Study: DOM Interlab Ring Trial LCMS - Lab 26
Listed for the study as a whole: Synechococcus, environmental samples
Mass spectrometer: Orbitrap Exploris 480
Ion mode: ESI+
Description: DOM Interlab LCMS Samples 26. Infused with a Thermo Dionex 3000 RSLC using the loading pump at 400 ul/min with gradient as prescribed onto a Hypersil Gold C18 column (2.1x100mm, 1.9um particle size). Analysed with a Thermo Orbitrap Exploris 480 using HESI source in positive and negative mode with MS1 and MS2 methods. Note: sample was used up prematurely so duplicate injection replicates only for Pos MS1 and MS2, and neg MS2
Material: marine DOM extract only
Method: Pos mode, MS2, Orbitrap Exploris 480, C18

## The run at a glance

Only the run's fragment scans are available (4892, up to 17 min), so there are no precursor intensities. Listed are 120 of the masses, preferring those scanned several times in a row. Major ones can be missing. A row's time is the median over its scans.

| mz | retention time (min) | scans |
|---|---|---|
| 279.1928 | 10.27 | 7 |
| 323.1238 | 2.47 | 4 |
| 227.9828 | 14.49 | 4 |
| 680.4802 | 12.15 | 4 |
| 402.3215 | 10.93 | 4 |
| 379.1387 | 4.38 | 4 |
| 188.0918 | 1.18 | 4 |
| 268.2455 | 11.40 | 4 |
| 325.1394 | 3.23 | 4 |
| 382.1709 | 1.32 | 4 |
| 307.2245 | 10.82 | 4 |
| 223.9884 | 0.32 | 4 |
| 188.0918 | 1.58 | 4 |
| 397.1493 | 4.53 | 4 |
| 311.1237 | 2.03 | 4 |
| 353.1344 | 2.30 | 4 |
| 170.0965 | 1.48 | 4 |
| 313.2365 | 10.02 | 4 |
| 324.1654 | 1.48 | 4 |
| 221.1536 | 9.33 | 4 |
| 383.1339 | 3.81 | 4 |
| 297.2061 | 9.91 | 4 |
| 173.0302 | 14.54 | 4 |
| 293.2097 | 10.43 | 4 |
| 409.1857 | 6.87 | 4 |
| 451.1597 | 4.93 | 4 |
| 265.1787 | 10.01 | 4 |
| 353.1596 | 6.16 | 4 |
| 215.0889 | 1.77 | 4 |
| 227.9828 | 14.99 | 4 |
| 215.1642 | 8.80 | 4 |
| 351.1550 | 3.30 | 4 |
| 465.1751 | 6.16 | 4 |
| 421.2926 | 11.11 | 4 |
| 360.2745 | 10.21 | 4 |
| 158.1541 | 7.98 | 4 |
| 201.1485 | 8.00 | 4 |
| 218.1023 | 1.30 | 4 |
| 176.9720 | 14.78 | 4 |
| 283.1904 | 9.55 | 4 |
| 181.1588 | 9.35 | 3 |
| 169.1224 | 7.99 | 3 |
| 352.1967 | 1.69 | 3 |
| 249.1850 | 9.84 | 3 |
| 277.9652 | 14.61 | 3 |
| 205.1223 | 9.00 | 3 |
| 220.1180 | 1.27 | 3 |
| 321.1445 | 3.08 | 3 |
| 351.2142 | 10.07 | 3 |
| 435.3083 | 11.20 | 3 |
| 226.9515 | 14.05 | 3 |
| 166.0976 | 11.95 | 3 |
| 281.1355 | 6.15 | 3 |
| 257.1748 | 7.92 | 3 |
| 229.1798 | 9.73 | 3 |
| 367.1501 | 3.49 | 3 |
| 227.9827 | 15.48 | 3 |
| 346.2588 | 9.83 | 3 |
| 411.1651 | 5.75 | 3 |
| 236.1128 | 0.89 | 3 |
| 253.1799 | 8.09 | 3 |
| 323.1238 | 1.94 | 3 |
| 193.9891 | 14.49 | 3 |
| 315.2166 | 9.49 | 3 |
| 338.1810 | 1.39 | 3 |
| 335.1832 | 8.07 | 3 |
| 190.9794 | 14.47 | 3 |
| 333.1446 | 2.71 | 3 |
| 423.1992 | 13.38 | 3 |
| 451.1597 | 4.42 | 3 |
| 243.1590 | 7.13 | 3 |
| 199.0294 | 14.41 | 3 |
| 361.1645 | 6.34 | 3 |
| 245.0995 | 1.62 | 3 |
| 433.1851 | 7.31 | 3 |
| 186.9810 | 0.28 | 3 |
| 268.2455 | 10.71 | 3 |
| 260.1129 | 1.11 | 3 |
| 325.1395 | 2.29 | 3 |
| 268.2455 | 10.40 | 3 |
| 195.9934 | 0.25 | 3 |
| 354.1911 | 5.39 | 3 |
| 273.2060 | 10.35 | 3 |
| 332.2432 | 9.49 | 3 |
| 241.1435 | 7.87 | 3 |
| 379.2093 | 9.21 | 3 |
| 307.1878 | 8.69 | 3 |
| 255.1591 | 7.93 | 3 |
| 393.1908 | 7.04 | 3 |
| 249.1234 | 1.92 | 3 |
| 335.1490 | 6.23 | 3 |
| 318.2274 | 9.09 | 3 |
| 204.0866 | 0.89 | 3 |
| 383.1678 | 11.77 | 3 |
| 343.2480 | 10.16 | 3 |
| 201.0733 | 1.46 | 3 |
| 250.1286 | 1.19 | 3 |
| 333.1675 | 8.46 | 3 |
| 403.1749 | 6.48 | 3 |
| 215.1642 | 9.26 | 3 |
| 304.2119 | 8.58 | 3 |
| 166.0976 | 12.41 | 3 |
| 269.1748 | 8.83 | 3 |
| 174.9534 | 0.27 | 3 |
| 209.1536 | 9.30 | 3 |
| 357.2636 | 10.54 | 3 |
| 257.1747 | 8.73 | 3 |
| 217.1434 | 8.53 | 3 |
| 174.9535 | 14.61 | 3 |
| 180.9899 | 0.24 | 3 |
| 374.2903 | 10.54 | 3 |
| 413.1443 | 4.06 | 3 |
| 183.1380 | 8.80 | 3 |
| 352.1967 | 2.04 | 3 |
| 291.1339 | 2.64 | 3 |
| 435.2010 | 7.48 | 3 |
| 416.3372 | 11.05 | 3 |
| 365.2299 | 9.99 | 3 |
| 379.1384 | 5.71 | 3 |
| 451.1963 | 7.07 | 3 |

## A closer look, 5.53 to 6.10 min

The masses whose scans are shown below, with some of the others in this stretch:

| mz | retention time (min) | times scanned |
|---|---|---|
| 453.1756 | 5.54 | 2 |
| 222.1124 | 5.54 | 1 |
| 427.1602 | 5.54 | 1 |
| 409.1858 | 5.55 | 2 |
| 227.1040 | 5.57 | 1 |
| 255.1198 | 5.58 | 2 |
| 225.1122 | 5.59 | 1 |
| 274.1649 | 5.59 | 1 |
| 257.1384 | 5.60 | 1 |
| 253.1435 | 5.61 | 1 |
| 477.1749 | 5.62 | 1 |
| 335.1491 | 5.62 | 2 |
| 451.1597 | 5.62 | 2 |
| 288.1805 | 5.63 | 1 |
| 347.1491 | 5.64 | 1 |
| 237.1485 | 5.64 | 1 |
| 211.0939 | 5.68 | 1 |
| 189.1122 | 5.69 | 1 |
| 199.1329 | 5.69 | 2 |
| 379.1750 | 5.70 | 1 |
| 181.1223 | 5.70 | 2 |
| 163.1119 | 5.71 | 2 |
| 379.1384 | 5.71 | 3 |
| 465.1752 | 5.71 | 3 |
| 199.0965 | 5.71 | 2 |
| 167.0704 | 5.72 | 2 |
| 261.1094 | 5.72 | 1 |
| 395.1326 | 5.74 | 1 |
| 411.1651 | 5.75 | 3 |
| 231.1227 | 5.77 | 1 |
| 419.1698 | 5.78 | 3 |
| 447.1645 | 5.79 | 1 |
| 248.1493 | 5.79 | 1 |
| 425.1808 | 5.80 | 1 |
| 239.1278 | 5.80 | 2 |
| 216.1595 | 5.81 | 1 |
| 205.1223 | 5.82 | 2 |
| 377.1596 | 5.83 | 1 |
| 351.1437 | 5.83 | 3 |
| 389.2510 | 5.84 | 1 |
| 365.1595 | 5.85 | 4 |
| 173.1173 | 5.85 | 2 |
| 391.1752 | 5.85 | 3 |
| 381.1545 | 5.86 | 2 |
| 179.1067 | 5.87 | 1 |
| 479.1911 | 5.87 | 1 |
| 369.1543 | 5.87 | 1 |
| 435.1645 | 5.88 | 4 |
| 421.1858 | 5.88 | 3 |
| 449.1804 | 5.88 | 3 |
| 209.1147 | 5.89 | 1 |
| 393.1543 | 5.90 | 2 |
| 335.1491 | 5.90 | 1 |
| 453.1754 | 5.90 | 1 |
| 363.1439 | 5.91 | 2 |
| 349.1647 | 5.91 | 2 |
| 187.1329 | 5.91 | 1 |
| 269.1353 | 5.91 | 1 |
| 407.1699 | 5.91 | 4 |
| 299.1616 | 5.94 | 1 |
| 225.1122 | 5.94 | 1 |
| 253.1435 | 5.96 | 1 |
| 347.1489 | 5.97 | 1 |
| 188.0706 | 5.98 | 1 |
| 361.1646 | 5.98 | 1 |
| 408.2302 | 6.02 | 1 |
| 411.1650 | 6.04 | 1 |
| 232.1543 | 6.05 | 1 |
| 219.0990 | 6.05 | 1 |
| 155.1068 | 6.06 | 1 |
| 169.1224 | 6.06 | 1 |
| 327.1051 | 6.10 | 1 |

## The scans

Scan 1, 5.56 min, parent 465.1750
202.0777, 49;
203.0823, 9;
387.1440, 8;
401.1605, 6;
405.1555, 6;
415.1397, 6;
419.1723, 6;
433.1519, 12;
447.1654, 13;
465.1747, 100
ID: Tentative composition C23H29O10+.
Assigned peaks: m/z 387.1440 C21H23O7+ loss of C2H6O3; m/z 401.1605 C22H25O7+ loss of CH2O2 + H2O; m/z 405.1555 C21H25O8+ loss of C2H4O2; m/z 415.1397 C22H23O8+; m/z 447.1654 C23H27O9+ loss of H2O; m/z 465.1747 precursor

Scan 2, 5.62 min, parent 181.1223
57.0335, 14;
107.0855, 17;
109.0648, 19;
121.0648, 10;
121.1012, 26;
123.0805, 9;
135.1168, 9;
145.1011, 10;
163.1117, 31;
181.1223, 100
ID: Composition C11H17O2+; not identified further.
Assigned peaks: m/z 57.0335 C3H5O+; m/z 107.0855 C8H11+ loss of C3H6O2; m/z 109.0648 C7H9O+ loss of C4H8O; m/z 121.0648 C8H9O+ loss of C3H8O; m/z 121.1012 C9H13+ loss of C2H4O2; m/z 123.0805 C8H11O+ loss of C3H6O; m/z 135.1168 C10H15+ loss of CH2O2; m/z 145.1011 C11H13+ loss of 2 H2O; m/z 163.1117 C11H15O+ loss of H2O; m/z 181.1223 precursor

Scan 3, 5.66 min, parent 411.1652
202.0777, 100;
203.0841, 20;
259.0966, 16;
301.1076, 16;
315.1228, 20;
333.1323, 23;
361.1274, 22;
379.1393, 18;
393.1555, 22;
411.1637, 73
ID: Ion C20H27O9+, likely [M+H]+ of C20H26O9; structure open.
Assigned peaks: m/z 259.0966 C15H15O4+; m/z 301.1076 C17H17O5+; m/z 315.1228 C18H19O5+; m/z 333.1323 C18H21O6+ loss of C2H6O3; m/z 361.1274 C19H21O7+; m/z 379.1393 C19H23O8+ loss of CH4O; m/z 393.1555 C20H25O8+ loss of H2O; m/z 411.1637 precursor

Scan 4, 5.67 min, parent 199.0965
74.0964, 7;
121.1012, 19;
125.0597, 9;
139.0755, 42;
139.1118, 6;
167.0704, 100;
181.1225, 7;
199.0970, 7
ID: Ion C10H15O4+, likely [M+H]+ of C10H14O4; structure open.
Assigned peaks: m/z 121.1012 C9H13+ loss of CH2O4; m/z 125.0597 C7H9O2+ loss of C3H6O2; m/z 139.0755 C8H11O2+ loss of C2H4O2; m/z 167.0704 C9H11O3+ loss of CH4O; m/z 199.0970 precursor

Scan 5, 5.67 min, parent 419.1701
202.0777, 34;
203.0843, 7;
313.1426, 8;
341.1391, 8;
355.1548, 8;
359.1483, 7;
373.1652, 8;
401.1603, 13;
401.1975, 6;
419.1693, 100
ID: Composition C22H27O8+; not identified further.
Assigned peaks: m/z 313.1426 C19H21O4+; m/z 341.1391 C20H21O5+ loss of C2H6O3; m/z 355.1548 C21H23O5+ loss of CH2O2 + H2O; m/z 359.1483 C20H23O6+ loss of C2H4O2; m/z 373.1652 C21H25O6+ loss of CH2O2; m/z 401.1603 C22H25O7+ loss of H2O; m/z 419.1693 precursor

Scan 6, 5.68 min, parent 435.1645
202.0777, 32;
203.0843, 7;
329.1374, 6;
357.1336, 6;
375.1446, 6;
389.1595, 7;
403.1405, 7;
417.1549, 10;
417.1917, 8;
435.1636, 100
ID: Composition C22H27O9+; not identified further.
Assigned peaks: m/z 329.1374 C19H21O5+; m/z 357.1336 C20H21O6+ loss of C2H6O3; m/z 375.1446 C20H23O7+ loss of C2H4O2; m/z 389.1595 C21H25O7+ loss of CH2O2; m/z 417.1549 C22H25O8+ loss of H2O; m/z 435.1636 precursor

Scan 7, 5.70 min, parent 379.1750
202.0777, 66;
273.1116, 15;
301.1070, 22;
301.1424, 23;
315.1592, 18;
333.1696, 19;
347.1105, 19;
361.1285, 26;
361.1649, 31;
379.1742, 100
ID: Ion C20H27O7+, likely [M+H]+ of C20H26O7; structure open.
Assigned peaks: m/z 273.1116 C16H17O4+; m/z 301.1070 C17H17O5+; m/z 315.1592 C19H23O4+ loss of CH2O2 + H2O; m/z 333.1696 C19H25O5+ loss of CH2O2; m/z 361.1649 C20H25O6+ loss of H2O; m/z 379.1742 precursor

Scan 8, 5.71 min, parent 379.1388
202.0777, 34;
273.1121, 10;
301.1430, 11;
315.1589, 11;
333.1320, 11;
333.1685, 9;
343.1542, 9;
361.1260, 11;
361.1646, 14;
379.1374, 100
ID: Ion C19H23O8+, likely [M+H]+ of C19H22O8; structure open.
Assigned peaks: m/z 273.1121 C16H17O4+; m/z 301.1430 C18H21O4+ loss of CH2O4; m/z 379.1374 precursor

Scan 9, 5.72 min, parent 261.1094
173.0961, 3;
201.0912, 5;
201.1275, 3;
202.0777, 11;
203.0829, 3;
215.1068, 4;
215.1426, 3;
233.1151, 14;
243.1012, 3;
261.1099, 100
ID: Tentative composition C13H18NaO4+. This spectrum alone may not be enough to confirm it.
Assigned peaks: m/z 173.0961 C12H13O+; m/z 201.0912 C13H13O2+; m/z 233.1151 C12H18NaO3+ loss of CO; m/z 261.1099 precursor

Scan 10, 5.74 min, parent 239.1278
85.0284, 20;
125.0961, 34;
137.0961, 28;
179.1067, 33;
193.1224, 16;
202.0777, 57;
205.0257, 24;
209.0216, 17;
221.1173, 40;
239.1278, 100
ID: Composition C13H19O4+; not identified further.
Assigned peaks: m/z 85.0284 C4H5O2+; m/z 125.0961 C8H13O+; m/z 137.0961 C9H13O+; m/z 179.1067 C11H15O2+ loss of C2H4O2; m/z 193.1224 C12H17O2+ loss of CH2O2; m/z 221.1173 C13H17O3+ loss of H2O; m/z 239.1278 precursor

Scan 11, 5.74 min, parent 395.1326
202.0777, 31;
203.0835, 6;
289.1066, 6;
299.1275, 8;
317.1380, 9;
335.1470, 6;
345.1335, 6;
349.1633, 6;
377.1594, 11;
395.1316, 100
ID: Ion C19H23O9+, likely [M+H]+ of C19H22O9; structure open.
Assigned peaks: m/z 289.1066 C16H17O5+; m/z 299.1275 C18H19O4+ loss of CH4O5; m/z 317.1380 C18H21O5+ loss of CH2O4; m/z 395.1316 precursor

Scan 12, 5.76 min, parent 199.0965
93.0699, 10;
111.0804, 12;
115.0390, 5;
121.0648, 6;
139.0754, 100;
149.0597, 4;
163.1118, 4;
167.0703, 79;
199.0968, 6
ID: Ion C10H15O4+, likely [M+H]+ of C10H14O4; structure open.
Assigned peaks: m/z 93.0699 C7H9+; m/z 111.0804 C7H11O+ loss of C3H4O3; m/z 115.0390 C5H7O3+ loss of C5H8O; m/z 121.0648 C8H9O+ loss of C2H6O3; m/z 139.0754 C8H11O2+ loss of C2H4O2; m/z 149.0597 C9H9O2+; m/z 167.0703 C9H11O3+ loss of CH4O; m/z 199.0968 precursor

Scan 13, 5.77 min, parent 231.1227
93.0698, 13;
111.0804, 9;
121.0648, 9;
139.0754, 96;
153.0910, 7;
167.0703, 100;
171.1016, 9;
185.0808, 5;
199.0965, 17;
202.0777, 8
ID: Ion C11H19O5+, likely [M+H]+ of C11H18O5; structure open.
Candidates for C11H18O5 [M+H]+, with the chance of each: dimethyl 4-oxononanedioate, COC(=O)CCCCC(=O)CCC(=O)OC, p=0.18; something else, p=0.82
Assigned peaks: m/z 93.0698 C7H9+; m/z 111.0804 C7H11O+; m/z 121.0648 C8H9O+; m/z 139.0754 C8H11O2+ loss of C3H8O3; m/z 153.0910 C9H13O2+ loss of C2H6O3; m/z 167.0703 C9H11O3+; m/z 171.1016 C9H15O3+ loss of C2H4O2; m/z 185.0808 C9H13O4+ loss of C2H6O; m/z 199.0965 C10H15O4+ loss of CH4O

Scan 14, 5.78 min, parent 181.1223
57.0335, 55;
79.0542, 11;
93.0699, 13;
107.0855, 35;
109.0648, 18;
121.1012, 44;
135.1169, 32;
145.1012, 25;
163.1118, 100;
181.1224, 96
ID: Composition C11H17O2+; not identified further. Possibly formed in the source.
Assigned peaks: m/z 57.0335 C3H5O+; m/z 79.0542 C6H7+; m/z 93.0699 C7H9+ loss of C4H8O2; m/z 107.0855 C8H11+ loss of C3H6O2; m/z 109.0648 C7H9O+ loss of C4H8O; m/z 121.1012 C9H13+ loss of C2H4O2; m/z 135.1169 C10H15+ loss of CH2O2; m/z 145.1012 C11H13+ loss of 2 H2O; m/z 163.1118 C11H15O+ loss of H2O; m/z 181.1224 precursor

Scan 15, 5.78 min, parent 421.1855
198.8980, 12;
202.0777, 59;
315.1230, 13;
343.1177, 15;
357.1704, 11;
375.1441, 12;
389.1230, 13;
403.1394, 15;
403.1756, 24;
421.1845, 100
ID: Ion C22H29O8+, likely [M+H]+ of C22H28O8; structure open.
Assigned peaks: m/z 315.1230 C18H19O5+; m/z 343.1177 C19H19O6+; m/z 357.1704 C21H25O5+ loss of CH2O2 + H2O; m/z 375.1441 C20H23O7+ loss of C2H6O; m/z 403.1756 C22H27O7+ loss of H2O; m/z 421.1845 precursor

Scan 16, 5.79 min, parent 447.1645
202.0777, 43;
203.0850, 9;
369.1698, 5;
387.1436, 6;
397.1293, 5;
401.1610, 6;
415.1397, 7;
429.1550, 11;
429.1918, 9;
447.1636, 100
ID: Tentative composition C23H27O9+.
Assigned peaks: m/z 369.1698 C22H25O5+ loss of CH2O4; m/z 387.1436 C21H23O7+ loss of C2H4O2; m/z 397.1293 C22H21O7+; m/z 415.1397 C22H23O8+ loss of CH4O; m/z 429.1550 C23H25O8+ loss of H2O; m/z 447.1636 precursor

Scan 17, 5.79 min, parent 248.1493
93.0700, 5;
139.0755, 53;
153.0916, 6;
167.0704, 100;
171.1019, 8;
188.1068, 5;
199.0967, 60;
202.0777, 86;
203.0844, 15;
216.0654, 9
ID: Appears at about the same time as scan 13, and the two masses fit one molecule, C11H18O5, as [M+H]+ there and [M+NH4]+ here. The ion is then C11H22NO5+.
Assigned peaks: m/z 93.0700 C7H9+; m/z 139.0755 C8H11O2+; m/z 153.0916 C9H13O2+; m/z 167.0704 C9H11O3+; m/z 171.1019 C9H15O3+ loss of C2H7NO2; m/z 199.0967 C10H15O4+

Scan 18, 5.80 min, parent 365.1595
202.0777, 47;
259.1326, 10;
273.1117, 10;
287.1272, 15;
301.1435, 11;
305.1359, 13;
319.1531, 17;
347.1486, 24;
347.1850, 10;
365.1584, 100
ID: Ion C19H25O7+, likely [M+H]+ of C19H24O7; structure open.
Assigned peaks: m/z 259.1326 C16H19O3+; m/z 273.1117 C16H17O4+ loss of C3H8O3; m/z 287.1272 C17H19O4+ loss of C2H6O3; m/z 301.1435 C18H21O4+ loss of CH2O2 + H2O; m/z 319.1531 C18H23O5+ loss of CH2O2; m/z 347.1486 C19H23O6+ loss of H2O; m/z 365.1584 precursor

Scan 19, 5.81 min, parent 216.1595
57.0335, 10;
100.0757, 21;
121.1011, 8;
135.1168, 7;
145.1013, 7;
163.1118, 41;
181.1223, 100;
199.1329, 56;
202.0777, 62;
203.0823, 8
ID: Composition C11H22NO3+; not identified further.
Assigned peaks: m/z 57.0335 C3H5O+; m/z 121.1011 C9H13+; m/z 135.1168 C10H15+; m/z 145.1013 C11H13+; m/z 163.1118 C11H15O+ loss of 2 H2O + NH3; m/z 181.1223 C11H17O2+ loss of H2O + NH3; m/z 199.1329 C11H19O3+ loss of NH3

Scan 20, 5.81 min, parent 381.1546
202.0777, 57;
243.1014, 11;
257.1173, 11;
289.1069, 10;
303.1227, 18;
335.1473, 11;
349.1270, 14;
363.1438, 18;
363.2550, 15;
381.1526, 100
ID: Ion C19H25O8+, likely [M+H]+ of C19H24O8; structure open.
Assigned peaks: m/z 243.1014 C15H15O3+; m/z 257.1173 C16H17O3+; m/z 289.1069 C16H17O5+ loss of C3H8O3; m/z 303.1227 C17H19O5+ loss of C2H6O3; m/z 363.1438 C19H23O7+ loss of H2O; m/z 381.1526 precursor

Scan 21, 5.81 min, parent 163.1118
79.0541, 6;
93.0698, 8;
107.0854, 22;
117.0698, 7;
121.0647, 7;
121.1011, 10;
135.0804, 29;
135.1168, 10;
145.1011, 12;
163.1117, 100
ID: Composition C11H15O+; not identified further.
Assigned peaks: m/z 79.0541 C6H7+ loss of C5H8O; m/z 93.0698 C7H9+ loss of C4H6O; m/z 107.0854 C8H11+ loss of C3H4O; m/z 117.0698 C9H9+ loss of C2H6O; m/z 121.0647 C8H9O+ loss of C3H6; m/z 121.1011 C9H13+ loss of C2H2O; m/z 135.0804 C9H11O+ loss of C2H4; m/z 135.1168 C10H15+ loss of CO; m/z 145.1011 C11H13+ loss of H2O; m/z 163.1117 precursor

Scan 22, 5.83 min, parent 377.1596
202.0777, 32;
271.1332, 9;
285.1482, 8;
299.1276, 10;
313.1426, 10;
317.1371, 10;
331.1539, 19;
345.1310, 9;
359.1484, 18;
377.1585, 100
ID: Composition C20H25O7+; not identified further.
Assigned peaks: m/z 271.1332 C17H19O3+; m/z 285.1482 C18H21O3+ loss of C2H4O4; m/z 299.1276 C18H19O4+ loss of C2H6O3; m/z 313.1426 C19H21O4+ loss of CH2O2 + H2O; m/z 331.1539 C19H23O5+ loss of CH2O2; m/z 359.1484 C20H23O6+ loss of H2O; m/z 377.1585 precursor

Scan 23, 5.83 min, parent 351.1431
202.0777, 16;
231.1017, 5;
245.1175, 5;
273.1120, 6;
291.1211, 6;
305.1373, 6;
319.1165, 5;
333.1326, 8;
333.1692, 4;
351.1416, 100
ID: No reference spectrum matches. Ranked ion formulas (unconfirmed): C18H23O7+, score 0.78. If right, neutral C18H22O7, [M+H]+. Assuming C18H23O7+: assigned product ions: 333.1326 C18H21O6+, 273.1120 C16H17O4+, 245.1175 C15H17O3+, 231.1017 C14H15O3+. Losses from the precursor: H2O to 333.1326, CH4O to 319.1165, CH2O2 to 305.1373, C2H4O2 to 291.1211.

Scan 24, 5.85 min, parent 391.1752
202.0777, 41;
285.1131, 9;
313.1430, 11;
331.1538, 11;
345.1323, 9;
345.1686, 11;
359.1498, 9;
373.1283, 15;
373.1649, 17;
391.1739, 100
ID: Composition C21H27O7+; not identified further.
Assigned peaks: m/z 285.1131 C17H17O4+; m/z 313.1430 C19H21O4+ loss of C2H6O3; m/z 331.1538 C19H23O5+ loss of C2H4O2; m/z 345.1323 C19H21O6+ loss of C2H6O; m/z 359.1498 C20H23O6+ loss of CH4O; m/z 373.1649 C21H25O6+ loss of H2O; m/z 391.1739 precursor

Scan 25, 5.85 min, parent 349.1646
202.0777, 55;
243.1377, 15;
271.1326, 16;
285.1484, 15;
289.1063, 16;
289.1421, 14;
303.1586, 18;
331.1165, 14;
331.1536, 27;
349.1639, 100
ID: Composition C19H25O6+; not identified further.
Assigned peaks: m/z 243.1377 C16H19O2+; m/z 271.1326 C17H19O3+ loss of C2H6O3; m/z 285.1484 C18H21O3+ loss of CH2O2 + H2O; m/z 289.1063 C16H17O5+ loss of C3H8O; m/z 303.1586 C18H23O4+ loss of CH2O2; m/z 331.1536 C19H23O5+ loss of H2O; m/z 349.1639 precursor

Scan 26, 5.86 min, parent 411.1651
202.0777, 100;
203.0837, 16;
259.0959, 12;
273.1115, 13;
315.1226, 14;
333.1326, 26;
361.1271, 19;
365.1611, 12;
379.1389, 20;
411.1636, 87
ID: Ion C20H27O9+, likely [M+H]+ of C20H26O9; structure open.
Assigned peaks: m/z 259.0959 C15H15O4+; m/z 273.1115 C16H17O4+; m/z 315.1226 C18H19O5+; m/z 333.1326 C18H21O6+ loss of C2H6O3; m/z 361.1271 C19H21O7+; m/z 379.1389 C19H23O8+ loss of CH4O; m/z 411.1636 precursor

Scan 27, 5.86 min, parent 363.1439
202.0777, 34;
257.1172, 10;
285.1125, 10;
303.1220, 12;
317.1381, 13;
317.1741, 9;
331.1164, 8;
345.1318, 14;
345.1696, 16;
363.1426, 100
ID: Composition C19H23O7+; not identified further.
Assigned peaks: m/z 257.1172 C16H17O3+; m/z 285.1125 C17H17O4+ loss of C2H6O3; m/z 303.1220 C17H19O5+ loss of C2H4O2; m/z 317.1381 C18H21O5+ loss of CH2O2; m/z 363.1426 precursor

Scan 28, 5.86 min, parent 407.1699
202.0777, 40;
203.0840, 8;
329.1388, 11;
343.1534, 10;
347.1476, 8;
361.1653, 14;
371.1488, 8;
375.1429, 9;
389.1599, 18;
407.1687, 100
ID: Composition C21H27O8+; not identified further.
Assigned peaks: m/z 329.1388 C19H21O5+ loss of C2H6O3; m/z 343.1534 C20H23O5+ loss of CH2O2 + H2O; m/z 361.1653 C20H25O6+ loss of CH2O2; m/z 371.1488 C21H23O6+ loss of 2 H2O; m/z 375.1429 C20H23O7+ loss of CH4O; m/z 389.1599 C21H25O7+ loss of H2O; m/z 407.1687 precursor

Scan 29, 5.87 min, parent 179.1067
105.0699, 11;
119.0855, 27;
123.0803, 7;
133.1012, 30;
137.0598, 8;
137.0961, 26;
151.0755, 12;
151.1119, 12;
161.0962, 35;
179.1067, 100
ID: Composition C11H15O2+; not identified further.
Assigned peaks: m/z 105.0699 C8H9+ loss of C3H6O2; m/z 119.0855 C9H11+ loss of C2H4O2; m/z 123.0803 C8H11O+ loss of C3H4O; m/z 133.1012 C10H13+ loss of CH2O2; m/z 137.0598 C8H9O2+ loss of C3H6; m/z 137.0961 C9H13O+ loss of C2H2O; m/z 151.0755 C9H11O2+ loss of C2H4; m/z 151.1119 C10H15O+ loss of CO; m/z 161.0962 C11H13O+ loss of H2O; m/z 179.1067 precursor

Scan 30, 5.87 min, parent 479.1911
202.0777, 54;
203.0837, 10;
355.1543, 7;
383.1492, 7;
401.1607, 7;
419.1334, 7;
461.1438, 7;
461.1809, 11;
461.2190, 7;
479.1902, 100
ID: Tentative composition C24H31O10+.
Assigned peaks: m/z 355.1543 C21H23O5+; m/z 383.1492 C22H23O6+; m/z 419.1334 C21H23O9+ loss of C3H8O; m/z 461.1809 C24H29O9+ loss of H2O; m/z 479.1902 precursor

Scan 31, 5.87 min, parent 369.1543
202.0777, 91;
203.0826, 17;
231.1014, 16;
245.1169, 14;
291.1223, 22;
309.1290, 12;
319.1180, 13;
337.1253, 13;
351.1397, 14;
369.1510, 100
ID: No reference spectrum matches. No formula scored well.

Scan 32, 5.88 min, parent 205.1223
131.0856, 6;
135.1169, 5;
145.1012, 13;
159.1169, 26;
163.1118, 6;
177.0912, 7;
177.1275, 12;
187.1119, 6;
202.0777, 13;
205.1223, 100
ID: Composition C13H17O2+; not identified further.
Assigned peaks: m/z 131.0856 C10H11+ loss of C3H6O2; m/z 135.1169 C10H15+ loss of C3H2O2; m/z 145.1012 C11H13+ loss of C2H4O2; m/z 159.1169 C12H15+ loss of CH2O2; m/z 163.1118 C11H15O+ loss of C2H2O; m/z 177.0912 C11H13O2+ loss of C2H4; m/z 177.1275 C12H17O+ loss of CO; m/z 187.1119 C13H15O+ loss of H2O; m/z 205.1223 precursor

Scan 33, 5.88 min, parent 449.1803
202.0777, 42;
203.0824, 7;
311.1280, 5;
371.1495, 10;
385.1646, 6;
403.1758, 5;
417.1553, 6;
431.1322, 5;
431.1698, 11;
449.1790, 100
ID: Composition C23H29O9+; not identified further.
Assigned peaks: m/z 311.1280 C19H19O4+; m/z 371.1495 C21H23O6+ loss of C2H6O3; m/z 385.1646 C22H25O6+ loss of CH2O2 + H2O; m/z 403.1758 C22H27O7+ loss of CH2O2; m/z 417.1553 C22H25O8+ loss of CH4O; m/z 431.1698 C23H27O8+ loss of H2O; m/z 449.1790 precursor

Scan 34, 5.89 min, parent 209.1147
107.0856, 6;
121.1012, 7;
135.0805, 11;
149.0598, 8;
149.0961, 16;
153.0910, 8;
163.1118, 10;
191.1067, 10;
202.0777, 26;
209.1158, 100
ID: Ion C10H18NaO3+, likely [M+Na]+ of C10H18O3; structure open.

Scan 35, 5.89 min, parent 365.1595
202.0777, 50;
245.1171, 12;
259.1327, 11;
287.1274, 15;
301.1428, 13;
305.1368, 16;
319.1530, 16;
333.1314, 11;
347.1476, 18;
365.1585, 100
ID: Ion C19H25O7+, likely [M+H]+ of C19H24O7; structure open.
Assigned peaks: m/z 245.1171 C15H17O3+; m/z 259.1327 C16H19O3+; m/z 287.1274 C17H19O4+ loss of C2H6O3; m/z 301.1428 C18H21O4+ loss of CH2O2 + H2O; m/z 319.1530 C18H23O5+ loss of CH2O2; m/z 365.1585 precursor

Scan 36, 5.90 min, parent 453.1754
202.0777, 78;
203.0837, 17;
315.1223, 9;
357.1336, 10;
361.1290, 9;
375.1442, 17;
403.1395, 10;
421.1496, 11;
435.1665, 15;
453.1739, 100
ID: Ion C22H29O10+, likely [M+H]+ of C22H28O10; structure open.
Assigned peaks: m/z 315.1223 C18H19O5+; m/z 357.1336 C20H21O6+; m/z 361.1290 C19H21O7+ loss of C3H8O3; m/z 375.1442 C20H23O7+ loss of C2H6O3; m/z 403.1395 C21H23O8+; m/z 421.1496 C21H25O9+ loss of CH4O; m/z 453.1739 precursor

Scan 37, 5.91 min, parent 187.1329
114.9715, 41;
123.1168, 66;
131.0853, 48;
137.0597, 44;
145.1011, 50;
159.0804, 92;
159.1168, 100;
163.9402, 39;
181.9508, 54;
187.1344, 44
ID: Ion C10H19O3+, likely [M+H]+ of C10H18O3; structure open.

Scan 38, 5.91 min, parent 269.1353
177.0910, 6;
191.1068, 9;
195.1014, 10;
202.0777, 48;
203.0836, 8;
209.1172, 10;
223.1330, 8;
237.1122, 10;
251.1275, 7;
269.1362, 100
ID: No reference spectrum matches. No formula scored well.

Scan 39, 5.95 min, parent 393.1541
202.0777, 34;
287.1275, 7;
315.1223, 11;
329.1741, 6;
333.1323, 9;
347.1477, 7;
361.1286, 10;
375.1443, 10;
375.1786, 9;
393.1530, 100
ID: Ion C20H25O8+, likely [M+H]+ of C20H24O8; structure open.
Assigned peaks: m/z 287.1275 C17H19O4+; m/z 315.1223 C18H19O5+ loss of C2H6O3; m/z 361.1286 C19H21O7+ loss of CH4O; m/z 375.1443 C20H23O7+ loss of H2O; m/z 393.1530 precursor

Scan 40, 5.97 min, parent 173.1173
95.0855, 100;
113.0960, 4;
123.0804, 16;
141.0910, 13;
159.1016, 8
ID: Ion C9H17O3+, likely [M+H]+ of C9H16O3; structure open.
Assigned peaks: m/z 95.0855 C7H11+ loss of C2H6O3; m/z 113.0960 C7H13O+ loss of C2H4O2; m/z 123.0804 C8H11O+; m/z 141.0910 C8H13O2+ loss of CH4O; m/z 159.1016 C8H15O3+ loss of CH2

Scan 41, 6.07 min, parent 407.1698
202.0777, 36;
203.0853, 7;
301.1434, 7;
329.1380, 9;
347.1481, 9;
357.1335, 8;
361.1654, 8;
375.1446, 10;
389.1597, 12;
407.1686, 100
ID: Ion C21H27O8+, likely [M+H]+ of C21H26O8; structure open.
Assigned peaks: m/z 301.1434 C18H21O4+; m/z 329.1380 C19H21O5+ loss of C2H6O3; m/z 347.1481 C19H23O6+ loss of C2H4O2; m/z 357.1335 C20H21O6+; m/z 361.1654 C20H25O6+ loss of CH2O2; m/z 375.1446 C20H23O7+ loss of CH4O; m/z 389.1597 C21H25O7+ loss of H2O; m/z 407.1686 precursor

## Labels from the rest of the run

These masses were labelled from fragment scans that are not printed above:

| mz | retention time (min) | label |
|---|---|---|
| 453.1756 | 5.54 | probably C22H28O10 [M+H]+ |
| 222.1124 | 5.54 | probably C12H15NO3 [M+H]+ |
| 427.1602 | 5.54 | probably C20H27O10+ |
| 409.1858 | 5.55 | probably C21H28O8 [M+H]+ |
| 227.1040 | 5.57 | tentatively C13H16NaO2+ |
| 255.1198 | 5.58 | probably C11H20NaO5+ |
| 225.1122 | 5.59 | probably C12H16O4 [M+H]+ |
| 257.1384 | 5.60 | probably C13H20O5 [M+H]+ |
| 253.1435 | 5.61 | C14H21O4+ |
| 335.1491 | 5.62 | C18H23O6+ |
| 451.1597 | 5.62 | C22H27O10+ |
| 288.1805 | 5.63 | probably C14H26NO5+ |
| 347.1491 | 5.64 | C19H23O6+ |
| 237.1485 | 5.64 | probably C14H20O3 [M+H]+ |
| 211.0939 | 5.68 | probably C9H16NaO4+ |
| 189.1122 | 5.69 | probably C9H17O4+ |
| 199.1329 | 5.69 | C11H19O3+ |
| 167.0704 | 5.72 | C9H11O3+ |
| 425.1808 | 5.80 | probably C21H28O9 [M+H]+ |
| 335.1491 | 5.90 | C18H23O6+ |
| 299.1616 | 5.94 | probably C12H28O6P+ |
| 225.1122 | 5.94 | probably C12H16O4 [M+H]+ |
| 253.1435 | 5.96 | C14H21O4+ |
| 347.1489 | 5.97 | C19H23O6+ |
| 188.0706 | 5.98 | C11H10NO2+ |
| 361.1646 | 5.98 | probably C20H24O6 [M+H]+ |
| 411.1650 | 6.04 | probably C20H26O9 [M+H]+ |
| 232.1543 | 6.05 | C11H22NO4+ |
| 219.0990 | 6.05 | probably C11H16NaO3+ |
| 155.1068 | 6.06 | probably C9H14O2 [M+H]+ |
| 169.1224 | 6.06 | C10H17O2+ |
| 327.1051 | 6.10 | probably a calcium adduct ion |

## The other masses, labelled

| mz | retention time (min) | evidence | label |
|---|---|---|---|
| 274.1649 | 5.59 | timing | probably [M+NH4]+ of the molecule that gives 257.1384 (C13H20O5) |
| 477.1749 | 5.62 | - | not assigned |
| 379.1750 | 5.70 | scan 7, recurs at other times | probably C20H26O7 [M+H]+ (perhaps background, or a peak's tail) |
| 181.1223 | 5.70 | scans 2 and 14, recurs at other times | C11H17O2+ (perhaps background, or a peak's tail) |
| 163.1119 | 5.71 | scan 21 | C11H15O+ |
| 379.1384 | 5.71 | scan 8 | probably C19H22O8 [M+H]+ |
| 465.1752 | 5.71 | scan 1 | tentatively C23H29O10+ |
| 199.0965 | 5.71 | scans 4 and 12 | probably C10H14O4 [M+H]+ |
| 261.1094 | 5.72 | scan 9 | tentatively C13H18NaO4+ |
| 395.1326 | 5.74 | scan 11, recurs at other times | probably C19H22O9 [M+H]+ (perhaps background, or a peak's tail) |
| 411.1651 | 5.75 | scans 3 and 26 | probably C20H26O9 [M+H]+ |
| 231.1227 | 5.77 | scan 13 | probably C11H18O5 [M+H]+ |
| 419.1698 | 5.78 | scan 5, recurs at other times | C22H27O8+ (perhaps background, or a peak's tail) |
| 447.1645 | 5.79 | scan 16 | tentatively C23H27O9+ |
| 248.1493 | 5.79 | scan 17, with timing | probably [M+NH4]+ of the molecule that gives 231.1227 (C11H18O5) |
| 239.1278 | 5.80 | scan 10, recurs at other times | C13H19O4+ (perhaps background, or a peak's tail) |
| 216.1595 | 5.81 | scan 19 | C11H22NO3+ |
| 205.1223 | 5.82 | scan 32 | C13H17O2+ |
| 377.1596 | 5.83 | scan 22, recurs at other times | C20H25O7+ (perhaps background, or a peak's tail) |
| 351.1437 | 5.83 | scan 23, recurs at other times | not assigned (perhaps background, or a peak's tail) |
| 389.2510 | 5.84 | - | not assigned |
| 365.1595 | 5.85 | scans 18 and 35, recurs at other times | probably C19H24O7 [M+H]+ (perhaps background, or a peak's tail) |
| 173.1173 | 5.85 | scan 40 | probably C9H16O3 [M+H]+ |
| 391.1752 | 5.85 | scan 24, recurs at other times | C21H27O7+ (perhaps background, or a peak's tail) |
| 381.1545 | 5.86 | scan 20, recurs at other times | probably C19H24O8 [M+H]+ (perhaps background, or a peak's tail) |
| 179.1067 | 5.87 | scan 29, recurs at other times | C11H15O2+ (perhaps background, or a peak's tail) |
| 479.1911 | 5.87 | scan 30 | tentatively C24H31O10+ |
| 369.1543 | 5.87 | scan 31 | not assigned |
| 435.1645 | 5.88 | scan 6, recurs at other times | C22H27O9+ (perhaps background, or a peak's tail) |
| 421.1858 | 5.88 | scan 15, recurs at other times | probably C22H28O8 [M+H]+ (perhaps background, or a peak's tail) |
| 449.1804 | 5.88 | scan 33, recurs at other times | C23H29O9+ (perhaps background, or a peak's tail) |
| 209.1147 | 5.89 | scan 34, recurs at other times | probably C10H18O3 [M+Na]+ (perhaps background, or a peak's tail) |
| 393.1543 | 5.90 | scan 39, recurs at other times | probably C20H24O8 [M+H]+ (perhaps background, or a peak's tail) |
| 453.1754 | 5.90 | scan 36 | probably C22H28O10 [M+H]+ |
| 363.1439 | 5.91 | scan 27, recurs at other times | C19H23O7+ (perhaps background, or a peak's tail) |
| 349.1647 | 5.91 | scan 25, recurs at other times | C19H25O6+ (perhaps background, or a peak's tail) |
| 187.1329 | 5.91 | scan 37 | probably C10H18O3 [M+H]+ |
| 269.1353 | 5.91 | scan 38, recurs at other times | not assigned (perhaps background, or a peak's tail) |
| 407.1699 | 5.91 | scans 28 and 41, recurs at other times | probably C21H26O8 [M+H]+ (perhaps background, or a peak's tail) |
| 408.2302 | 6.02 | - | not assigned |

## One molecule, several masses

- At 5.60 min, 2 masses probably come from one molecule, C13H20O5: 257.1384 [M+H]+ and 274.1649 [M+NH4]+.
- At 5.77 min, 2 masses probably come from one molecule, C11H18O5: 231.1227 [M+H]+ and 248.1493 [M+NH4]+.